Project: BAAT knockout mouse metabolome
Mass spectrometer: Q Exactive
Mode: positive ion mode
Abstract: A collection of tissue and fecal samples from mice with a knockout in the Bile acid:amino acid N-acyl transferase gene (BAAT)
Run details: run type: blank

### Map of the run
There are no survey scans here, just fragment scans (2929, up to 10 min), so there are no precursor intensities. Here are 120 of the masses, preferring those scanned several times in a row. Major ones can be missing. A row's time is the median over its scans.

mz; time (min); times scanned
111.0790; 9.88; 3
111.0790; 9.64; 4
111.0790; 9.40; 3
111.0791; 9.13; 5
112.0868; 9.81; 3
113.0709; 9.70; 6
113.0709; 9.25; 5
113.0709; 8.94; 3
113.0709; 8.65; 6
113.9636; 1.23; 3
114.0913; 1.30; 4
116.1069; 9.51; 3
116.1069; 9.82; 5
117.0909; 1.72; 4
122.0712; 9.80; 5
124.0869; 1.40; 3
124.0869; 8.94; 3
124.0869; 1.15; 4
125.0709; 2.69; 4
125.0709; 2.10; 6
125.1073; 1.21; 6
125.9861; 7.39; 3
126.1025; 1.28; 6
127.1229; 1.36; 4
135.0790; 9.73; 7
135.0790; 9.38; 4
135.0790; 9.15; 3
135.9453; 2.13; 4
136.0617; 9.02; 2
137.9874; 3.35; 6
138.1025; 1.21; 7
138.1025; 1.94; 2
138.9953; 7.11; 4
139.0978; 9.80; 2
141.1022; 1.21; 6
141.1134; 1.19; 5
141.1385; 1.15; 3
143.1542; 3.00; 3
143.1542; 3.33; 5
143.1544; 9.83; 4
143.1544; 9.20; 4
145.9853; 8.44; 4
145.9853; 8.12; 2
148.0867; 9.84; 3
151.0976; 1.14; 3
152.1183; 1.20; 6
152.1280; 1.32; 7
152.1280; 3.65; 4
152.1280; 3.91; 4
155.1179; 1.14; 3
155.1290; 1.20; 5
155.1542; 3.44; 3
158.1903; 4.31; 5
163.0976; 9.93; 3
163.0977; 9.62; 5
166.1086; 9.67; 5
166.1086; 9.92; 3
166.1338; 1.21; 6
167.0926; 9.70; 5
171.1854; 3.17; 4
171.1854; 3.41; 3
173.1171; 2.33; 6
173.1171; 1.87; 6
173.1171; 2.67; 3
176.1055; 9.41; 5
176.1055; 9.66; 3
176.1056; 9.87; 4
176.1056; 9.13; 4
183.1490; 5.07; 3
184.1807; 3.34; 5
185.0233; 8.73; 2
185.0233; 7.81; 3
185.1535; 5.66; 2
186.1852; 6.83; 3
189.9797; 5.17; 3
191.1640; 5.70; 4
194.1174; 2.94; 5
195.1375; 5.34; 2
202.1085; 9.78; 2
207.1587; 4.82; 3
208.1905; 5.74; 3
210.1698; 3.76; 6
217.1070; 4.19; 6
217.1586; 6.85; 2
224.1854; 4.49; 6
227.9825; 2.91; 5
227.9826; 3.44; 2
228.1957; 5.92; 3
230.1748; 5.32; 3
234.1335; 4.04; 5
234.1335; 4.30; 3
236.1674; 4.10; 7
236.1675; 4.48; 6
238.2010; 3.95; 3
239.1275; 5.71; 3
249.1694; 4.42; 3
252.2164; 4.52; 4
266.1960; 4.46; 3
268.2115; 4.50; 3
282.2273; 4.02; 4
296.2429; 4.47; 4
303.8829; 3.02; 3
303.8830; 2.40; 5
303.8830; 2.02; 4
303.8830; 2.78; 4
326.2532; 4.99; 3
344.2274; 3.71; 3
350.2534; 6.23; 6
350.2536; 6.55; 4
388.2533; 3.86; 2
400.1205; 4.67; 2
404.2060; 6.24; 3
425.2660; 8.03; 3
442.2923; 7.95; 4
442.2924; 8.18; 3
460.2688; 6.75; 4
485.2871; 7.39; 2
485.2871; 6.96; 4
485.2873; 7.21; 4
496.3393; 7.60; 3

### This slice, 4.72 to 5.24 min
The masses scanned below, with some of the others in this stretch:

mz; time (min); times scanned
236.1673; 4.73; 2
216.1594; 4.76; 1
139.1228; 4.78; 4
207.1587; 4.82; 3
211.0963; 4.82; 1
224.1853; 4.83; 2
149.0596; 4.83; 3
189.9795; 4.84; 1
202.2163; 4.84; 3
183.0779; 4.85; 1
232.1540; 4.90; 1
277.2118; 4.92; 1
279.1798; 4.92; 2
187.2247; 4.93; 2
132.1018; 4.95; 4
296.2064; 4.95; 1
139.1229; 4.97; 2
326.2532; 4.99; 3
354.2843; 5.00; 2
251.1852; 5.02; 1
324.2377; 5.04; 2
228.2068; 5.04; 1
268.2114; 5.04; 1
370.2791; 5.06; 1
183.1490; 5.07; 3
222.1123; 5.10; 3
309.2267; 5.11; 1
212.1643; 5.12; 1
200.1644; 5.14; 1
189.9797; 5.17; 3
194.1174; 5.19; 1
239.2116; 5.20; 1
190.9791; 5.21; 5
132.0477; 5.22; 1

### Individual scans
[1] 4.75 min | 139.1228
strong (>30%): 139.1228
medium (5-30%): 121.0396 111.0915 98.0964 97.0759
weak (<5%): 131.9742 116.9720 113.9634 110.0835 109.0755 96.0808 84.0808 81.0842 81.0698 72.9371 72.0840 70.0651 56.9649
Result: Composition C8H15N2+; not identified further.
Annotated peaks: 70.0651 C4H8N+ (C4H7N lost); 81.0698 C6H9+ (C2H6N2 lost); 84.0808 C5H10N+ (C3H5N lost); 96.0808 C6H10N+ (C2H5N lost); 97.0759 C5H9N2+ (C3H6 lost); 98.0964 C6H12N+ (C2H3N lost); 109.0755 C6H9N2+ (C2H6 lost); 111.0915 C6H11N2+ (C2H4 lost); 139.1228 C8H15N2+ (precursor)

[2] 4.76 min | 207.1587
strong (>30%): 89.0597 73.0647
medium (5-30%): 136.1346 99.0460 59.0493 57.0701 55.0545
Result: Likely formula C10H22O4 ([M+H]+, ion C10H23O4+).
Annotated peaks: 55.0545 C4H7+; 57.0701 C4H9+; 59.0493 C3H7O+; 73.0647 C4H9O+; 89.0597 C4H9O2+
Possible structures for C10H22O4 [M+H]+ (probability): COCC(C)OCC(C)OCC(C)O, p=23%; 3-[3-(3-methoxypropoxy)propoxy]propan-1-ol, COCCCOCCCOCCCO, p=5%; 1-[1-(2-methoxypropoxy)propan-2-yloxy]propan-2-ol, COC(C)COCC(C)OCC(C)O, p=3%; not listed, p=69%

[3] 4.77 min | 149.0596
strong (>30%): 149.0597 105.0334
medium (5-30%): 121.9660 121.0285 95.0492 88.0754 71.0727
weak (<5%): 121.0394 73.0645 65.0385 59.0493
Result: Composition C9H9O2+; not identified further. May be an in-source fragment.
Annotated peaks: 65.0385 C5H5+ (C4H4O2 lost); 95.0492 C6H7O+ (C3H2O lost); 105.0334 C7H5O+ (C2H4O lost); 121.0285 C7H5O2+ (C2H4 lost); 149.0597 C9H9O2+ (precursor)

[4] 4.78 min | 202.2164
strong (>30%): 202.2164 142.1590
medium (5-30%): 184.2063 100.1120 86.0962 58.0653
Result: Likely formula C12H27NO ([M+H]+, ion C12H28NO+).
Annotated peaks: 58.0653 C3H8N+; 86.0962 C5H12N+; 100.1120 C6H14N+; 142.1590 C9H20N+ (C3H8O lost); 184.2063 C12H26N+ (H2O lost); 202.2164 C12H28NO+ (precursor)
Possible structures for C12H27NO [M+H]+ (probability): 4-(dibutylamino)butan-2-ol, CCCCN(CCCC)CCC(C)O (in silico), p=16%; not listed, p=84%

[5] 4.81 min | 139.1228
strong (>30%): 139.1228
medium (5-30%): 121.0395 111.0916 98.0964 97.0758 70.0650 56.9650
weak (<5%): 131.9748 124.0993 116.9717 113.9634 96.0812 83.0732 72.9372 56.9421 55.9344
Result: Composition C8H15N2+; not identified further.
Annotated peaks: 70.0650 C4H8N+ (C4H7N lost); 96.0812 C6H10N+ (C2H5N lost); 97.0758 C5H9N2+ (C3H6 lost); 98.0964 C6H12N+ (C2H3N lost); 111.0916 C6H11N2+ (C2H4 lost); 139.1228 C8H15N2+ (precursor)

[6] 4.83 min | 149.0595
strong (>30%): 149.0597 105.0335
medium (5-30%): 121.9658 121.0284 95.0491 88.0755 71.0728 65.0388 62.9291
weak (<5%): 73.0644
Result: Composition C9H9O2+; not identified further. May be an in-source fragment.
Annotated peaks: 65.0388 C5H5+ (C4H4O2 lost); 95.0491 C6H7O+ (C3H2O lost); 105.0335 C7H5O+ (C2H4O lost); 121.0284 C7H5O2+ (C2H4 lost); 149.0597 C9H9O2+ (precursor)

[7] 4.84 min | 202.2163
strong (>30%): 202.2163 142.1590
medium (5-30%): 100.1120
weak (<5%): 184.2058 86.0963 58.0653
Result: Likely formula C12H27NO ([M+H]+, ion C12H28NO+).
Annotated peaks: 58.0653 C3H8N+; 86.0963 C5H12N+; 100.1120 C6H14N+; 142.1590 C9H20N+ (C3H8O lost); 184.2058 C12H26N+ (H2O lost); 202.2163 C12H28NO+ (precursor)
Possible structures for C12H27NO [M+H]+ (probability): 4-(dibutylamino)butan-2-ol, CCCCN(CCCC)CCC(C)O (in silico), p=16%; not listed, p=84%

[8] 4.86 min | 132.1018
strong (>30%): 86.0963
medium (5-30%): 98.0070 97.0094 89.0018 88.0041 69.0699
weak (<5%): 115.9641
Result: Likely formula C6H13NO2 ([M+H]+, ion C6H14NO2+).
Annotated peaks: 69.0699 C5H9+ (CH5NO2 lost); 86.0963 C5H12N+ (CH2O2 lost)
Possible structures for C6H13NO2 [M+H]+ (probability): Leucine, CC(C)CC(N)C(=O)O, p=13%; Isoleucine, CCC(C)C(N)C(=O)O, p=6%; Norleucine, CCCCC(N)C(=O)O, p=4%; not listed, p=77%

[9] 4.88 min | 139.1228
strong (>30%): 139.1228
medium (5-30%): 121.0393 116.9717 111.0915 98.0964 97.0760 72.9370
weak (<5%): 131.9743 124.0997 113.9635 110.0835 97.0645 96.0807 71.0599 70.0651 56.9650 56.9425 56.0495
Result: Composition C8H15N2+; not identified further.
Annotated peaks: 56.0495 C3H6N+ (C5H9N lost); 70.0651 C4H8N+ (C4H7N lost); 71.0599 C3H7N2+ (C5H8 lost); 96.0807 C6H10N+ (C2H5N lost); 97.0760 C5H9N2+ (C3H6 lost); 98.0964 C6H12N+ (C2H3N lost); 111.0915 C6H11N2+ (C2H4 lost); 139.1228 C8H15N2+ (precursor)

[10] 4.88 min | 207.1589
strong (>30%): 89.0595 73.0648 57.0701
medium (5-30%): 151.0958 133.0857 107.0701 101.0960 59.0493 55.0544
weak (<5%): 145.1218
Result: Composition C10H23O4+; not identified further.
Annotated peaks: 55.0544 C4H7+; 57.0701 C4H9+; 59.0493 C3H7O+; 73.0648 C4H9O+; 89.0595 C4H9O2+; 101.0960 C6H13O+; 107.0701 C4H11O3+; 133.0857 C6H13O3+ (C4H10O lost); 145.1218 C8H17O2+ (C2H6O2 lost); 151.0958 C6H15O4+ (C4H8 lost)

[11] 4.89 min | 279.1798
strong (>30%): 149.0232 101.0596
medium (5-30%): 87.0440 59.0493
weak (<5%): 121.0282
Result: Composition C13H27O6+; not identified further. This ion alone may not settle the call.
Annotated peaks: 59.0493 C3H7O+; 87.0440 C4H7O2+; 101.0596 C5H9O2+; 121.0282 C7H5O2+

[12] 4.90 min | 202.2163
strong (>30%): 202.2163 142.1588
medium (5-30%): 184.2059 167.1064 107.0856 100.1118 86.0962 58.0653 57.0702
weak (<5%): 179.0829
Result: Likely formula C12H27NO ([M+H]+, ion C12H28NO+).
Annotated peaks: 57.0702 C4H9+; 58.0653 C3H8N+; 86.0962 C5H12N+; 100.1118 C6H14N+; 142.1588 C9H20N+ (C3H8O lost); 184.2059 C12H26N+ (H2O lost); 202.2163 C12H28NO+ (precursor)
Possible structures for C12H27NO [M+H]+ (probability): 4-(dibutylamino)butan-2-ol, CCCCN(CCCC)CCC(C)O (in silico), p=16%; not listed, p=84%

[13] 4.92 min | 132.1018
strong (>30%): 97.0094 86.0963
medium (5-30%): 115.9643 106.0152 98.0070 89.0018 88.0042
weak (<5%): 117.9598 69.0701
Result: Likely formula C6H13NO2 ([M+H]+, ion C6H14NO2+).
Annotated peaks: 69.0701 C5H9+ (CH5NO2 lost); 86.0963 C5H12N+ (CH2O2 lost)
Possible structures for C6H13NO2 [M+H]+ (probability): Leucine, CC(C)CC(N)C(=O)O, p=13%; Isoleucine, CCC(C)C(N)C(=O)O, p=6%; Norleucine, CCCCC(N)C(=O)O, p=4%; not listed, p=77%

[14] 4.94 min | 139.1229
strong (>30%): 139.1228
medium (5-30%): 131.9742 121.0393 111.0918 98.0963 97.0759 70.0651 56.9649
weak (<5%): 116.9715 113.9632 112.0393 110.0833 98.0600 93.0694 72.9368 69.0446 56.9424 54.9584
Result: Composition C8H15N2+; not identified further.
Annotated peaks: 69.0446 C3H5N2+ (C5H10 lost); 70.0651 C4H8N+ (C4H7N lost); 93.0694 C7H9+ (CH6N2 lost); 97.0759 C5H9N2+ (C3H6 lost); 98.0963 C6H12N+ (C2H3N lost); 111.0918 C6H11N2+ (C2H4 lost); 139.1228 C8H15N2+ (precursor)

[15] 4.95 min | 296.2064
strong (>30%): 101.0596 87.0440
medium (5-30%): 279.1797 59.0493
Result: Likely formula C13H26O6 ([M+NH4]+, ion C13H30NO6+).
Annotated peaks: 59.0493 C3H7O+; 87.0440 C4H7O2+; 101.0596 C5H9O2+; 279.1797 C13H27O6+ (NH3 lost)
Possible structures for C13H26O6 [M+NH4]+ (probability): CC(O)COC(C)COC(C)COC(C)COC=O (in silico), p=9%; O=COCCCOCCCOCCCOCCCO (in silico), p=3%; CC(COC(C)COC(C)COC(C)CO)OC=O (in silico), p=3%; not listed, p=85%

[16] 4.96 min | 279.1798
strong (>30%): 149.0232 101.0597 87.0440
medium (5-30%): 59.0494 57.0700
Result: Comes out with scan 15, and the two masses fit one molecule, C13H26O6, as [M+NH4]+ there and [M+H]+ here. The ion is then C13H27O6+.
Annotated peaks: 57.0700 C4H9+; 59.0494 C3H7O+; 87.0440 C4H7O2+; 101.0597 C5H9O2+
Possible structures for C13H26O6 [M+H]+ (probability): CC(O)COC(C)COC(C)COC(C)COC=O (in silico), p=11%; CC(COC(C)COC(C)COC(C)CO)OC=O (in silico), p=3%; not listed, p=86%

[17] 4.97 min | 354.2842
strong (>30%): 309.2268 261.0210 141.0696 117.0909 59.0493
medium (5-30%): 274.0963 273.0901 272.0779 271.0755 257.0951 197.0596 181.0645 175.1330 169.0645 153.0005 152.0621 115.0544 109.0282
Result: Tentative composition C17H40NO6+. The call may need more than this one scan.

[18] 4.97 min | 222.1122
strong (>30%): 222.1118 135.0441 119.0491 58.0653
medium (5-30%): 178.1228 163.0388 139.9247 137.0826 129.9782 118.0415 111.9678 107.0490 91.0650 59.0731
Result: Composition C12H16NO3+; not identified further.
Annotated peaks: 58.0653 C3H8N+; 107.0490 C7H7O+; 118.0415 C8H6O+•; 119.0491 C8H7O+; 135.0441 C8H7O2+ (C4H9NO lost); 137.0826 C8H11NO+•; 163.0388 C9H7O3+ (C3H9N lost); 178.1228 C11H16NO+ (CO2 lost); 222.1118 C12H16NO3+ (precursor)

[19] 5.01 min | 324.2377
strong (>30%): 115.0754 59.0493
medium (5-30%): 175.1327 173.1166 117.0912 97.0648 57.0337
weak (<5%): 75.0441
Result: Composition C15H34NO6+; not identified further.
Annotated peaks: 57.0337 C3H5O+; 59.0493 C3H7O+; 75.0441 C3H7O2+; 97.0648 C6H9O+; 115.0754 C6H11O2+; 117.0912 C6H13O2+; 173.1166 C9H17O3+; 175.1327 C9H19O3+

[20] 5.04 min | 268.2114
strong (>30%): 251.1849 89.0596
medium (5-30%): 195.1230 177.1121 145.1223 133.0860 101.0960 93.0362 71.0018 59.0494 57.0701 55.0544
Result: [M+NH4]+ of C12H26O5, probably Tetraethyleneglycol monobutyl ether, CCCCOCCOCCOCCOCCO.
Annotated peaks: 55.0544 C4H7+; 57.0701 C4H9+ (*CCCC); 59.0494 C3H7O+; 89.0596 C4H9O2+ (*CCOCCO); 101.0960 C6H13O+ (*CCOCCCC); 133.0860 C6H13O3+ (*CCOCCOCCO); 145.1223 C8H17O2+ (*CCOCCOCCCC); 195.1230 C8H19O5+ (*OCCOCCOCCOCCO); 251.1849 C12H27O5+ (NH3 lost)
Possible structures for C12H26O5 [M+NH4]+ (probability): Tetraethyleneglycol monobutyl ether, CCCCOCCOCCOCCOCCO, p=90%; not listed, p=10%

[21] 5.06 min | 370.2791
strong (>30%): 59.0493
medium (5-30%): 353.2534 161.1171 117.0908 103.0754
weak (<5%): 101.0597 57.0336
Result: Likely formula C17H36O7 ([M+NH4]+, ion C17H40NO7+).
Annotated peaks: 57.0336 C3H5O+; 59.0493 C3H7O+; 101.0597 C5H9O2+; 103.0754 C5H11O2+; 117.0908 C6H13O2+; 161.1171 C8H17O3+; 353.2534 C17H37O7+ (NH3 lost)
Possible structures for C17H36O7 [M+NH4]+ (probability): CC(O)COC(C)COC(C)COC(C)COC(C)COCCO (in silico), p=10%; CC(CO)OCC(C)OCC(C)OCC(C)OCC(C)OCCO (in silico), p=3%; not listed, p=87%

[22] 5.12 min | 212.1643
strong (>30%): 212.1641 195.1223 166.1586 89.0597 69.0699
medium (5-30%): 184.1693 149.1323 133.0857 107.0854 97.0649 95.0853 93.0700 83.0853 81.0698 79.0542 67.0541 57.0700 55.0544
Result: Composition C12H22NO2+; not identified further.
Annotated peaks: 55.0544 C4H7+; 57.0700 C4H9+; 67.0541 C5H7+; 69.0699 C5H9+; 79.0542 C6H7+; 81.0698 C6H9+; 83.0853 C6H11+; 93.0700 C7H9+; 95.0853 C7H11+; 97.0649 C6H9O+; 107.0854 C8H11+; 149.1323 C11H17+ (CH5NO2 lost); 166.1586 C11H20N+ (CH2O2 lost); 184.1693 C11H22NO+ (CO lost); 212.1641 C12H22NO2+ (precursor)

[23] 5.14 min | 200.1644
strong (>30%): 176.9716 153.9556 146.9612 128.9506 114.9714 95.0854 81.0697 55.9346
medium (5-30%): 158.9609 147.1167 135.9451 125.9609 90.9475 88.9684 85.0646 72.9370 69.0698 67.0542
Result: Tentative composition C11H22NO2+. The call may need more than this one scan. Some main peaks are unassigned, so the spectrum may be mixed.

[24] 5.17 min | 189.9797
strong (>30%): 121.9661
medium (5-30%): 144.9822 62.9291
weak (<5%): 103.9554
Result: Likely inorganic or metal-containing ion.

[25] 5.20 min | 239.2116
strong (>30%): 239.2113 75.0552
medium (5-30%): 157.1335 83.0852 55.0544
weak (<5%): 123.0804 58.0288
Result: Likely formula C14H26N2O ([M+H]+, ion C14H27N2O+).
Annotated peaks: 55.0544 C4H7+; 58.0288 C2H4NO+; 75.0552 C2H7N2O+; 83.0852 C6H11+; 123.0804 C8H11O+; 157.1335 C8H17N2O+ (C6H10 lost); 239.2113 C14H27N2O+ (precursor)

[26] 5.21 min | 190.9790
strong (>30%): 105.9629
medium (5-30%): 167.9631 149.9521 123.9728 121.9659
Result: Likely inorganic or metal-containing ion.

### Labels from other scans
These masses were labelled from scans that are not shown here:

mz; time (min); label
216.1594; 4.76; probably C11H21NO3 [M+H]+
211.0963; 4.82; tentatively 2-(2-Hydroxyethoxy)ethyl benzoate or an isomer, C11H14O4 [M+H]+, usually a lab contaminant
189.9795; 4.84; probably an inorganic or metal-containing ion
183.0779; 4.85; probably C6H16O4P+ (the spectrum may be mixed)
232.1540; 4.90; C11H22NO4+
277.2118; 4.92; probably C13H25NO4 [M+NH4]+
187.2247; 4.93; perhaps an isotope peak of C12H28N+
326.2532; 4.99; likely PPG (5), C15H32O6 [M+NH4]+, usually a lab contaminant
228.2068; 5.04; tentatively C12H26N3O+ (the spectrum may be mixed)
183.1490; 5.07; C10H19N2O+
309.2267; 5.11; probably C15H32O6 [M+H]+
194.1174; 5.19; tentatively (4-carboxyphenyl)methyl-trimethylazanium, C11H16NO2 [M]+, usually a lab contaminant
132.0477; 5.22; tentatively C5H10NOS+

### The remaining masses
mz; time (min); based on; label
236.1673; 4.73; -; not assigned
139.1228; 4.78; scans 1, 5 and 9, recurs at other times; C8H15N2+ (perhaps background, or a peak's tail)
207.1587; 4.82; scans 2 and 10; probably C10H22O4 [M+H]+
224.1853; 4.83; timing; probably [M+NH4]+ of the molecule that gives 207.1587 (C10H22O4)
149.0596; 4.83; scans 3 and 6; C9H9O2+
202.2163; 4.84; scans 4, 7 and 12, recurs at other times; probably C12H27NO [M+H]+ (perhaps background, or a peak's tail)
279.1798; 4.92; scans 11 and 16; probably C13H26O6 [M+H]+
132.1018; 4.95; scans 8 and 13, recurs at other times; probably C6H13NO2 [M+H]+ (perhaps background, or a peak's tail)
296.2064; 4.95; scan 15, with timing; probably [M+NH4]+ of the molecule that gives 279.1798 (C13H26O6)
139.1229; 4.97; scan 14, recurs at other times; C8H15N2+ (perhaps background, or a peak's tail)
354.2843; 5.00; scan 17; tentatively C17H40NO6+
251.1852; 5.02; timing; probably [M+H]+ of the molecule that gives 268.2114 (likely Tetraethyleneglycol monobutyl ether), usually a lab contaminant
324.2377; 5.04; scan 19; C15H34NO6+
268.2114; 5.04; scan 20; likely Tetraethyleneglycol monobutyl ether, C12H26O5 [M+NH4]+, usually a lab contaminant
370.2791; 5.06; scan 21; probably C17H36O7 [M+NH4]+
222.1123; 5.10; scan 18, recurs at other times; C12H16NO3+ (perhaps background, or a peak's tail)
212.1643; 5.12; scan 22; C12H22NO2+
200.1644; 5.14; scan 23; tentatively C11H22NO2+ (the spectrum may be mixed)
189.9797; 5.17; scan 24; probably an inorganic or metal-containing ion
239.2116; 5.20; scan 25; probably C14H26N2O [M+H]+
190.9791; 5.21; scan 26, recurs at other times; probably an inorganic or metal-containing ion (perhaps background, or a peak's tail)

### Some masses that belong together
- At 4.82 min, 2 masses probably come from one molecule, C10H22O4: 207.1587 [M+H]+ and 224.1853 [M+NH4]+.
- At 4.92 min, 2 masses probably come from one molecule, C13H26O6: 279.1798 [M+H]+ and 296.2064 [M+NH4]+.
- At 5.04 min, 2 masses probably come from one molecule, likely Tetraethyleneglycol monobutyl ether (C12H26O5), usually a lab contaminant: 268.2114 [M+NH4]+ and 251.1852 [M+H]+.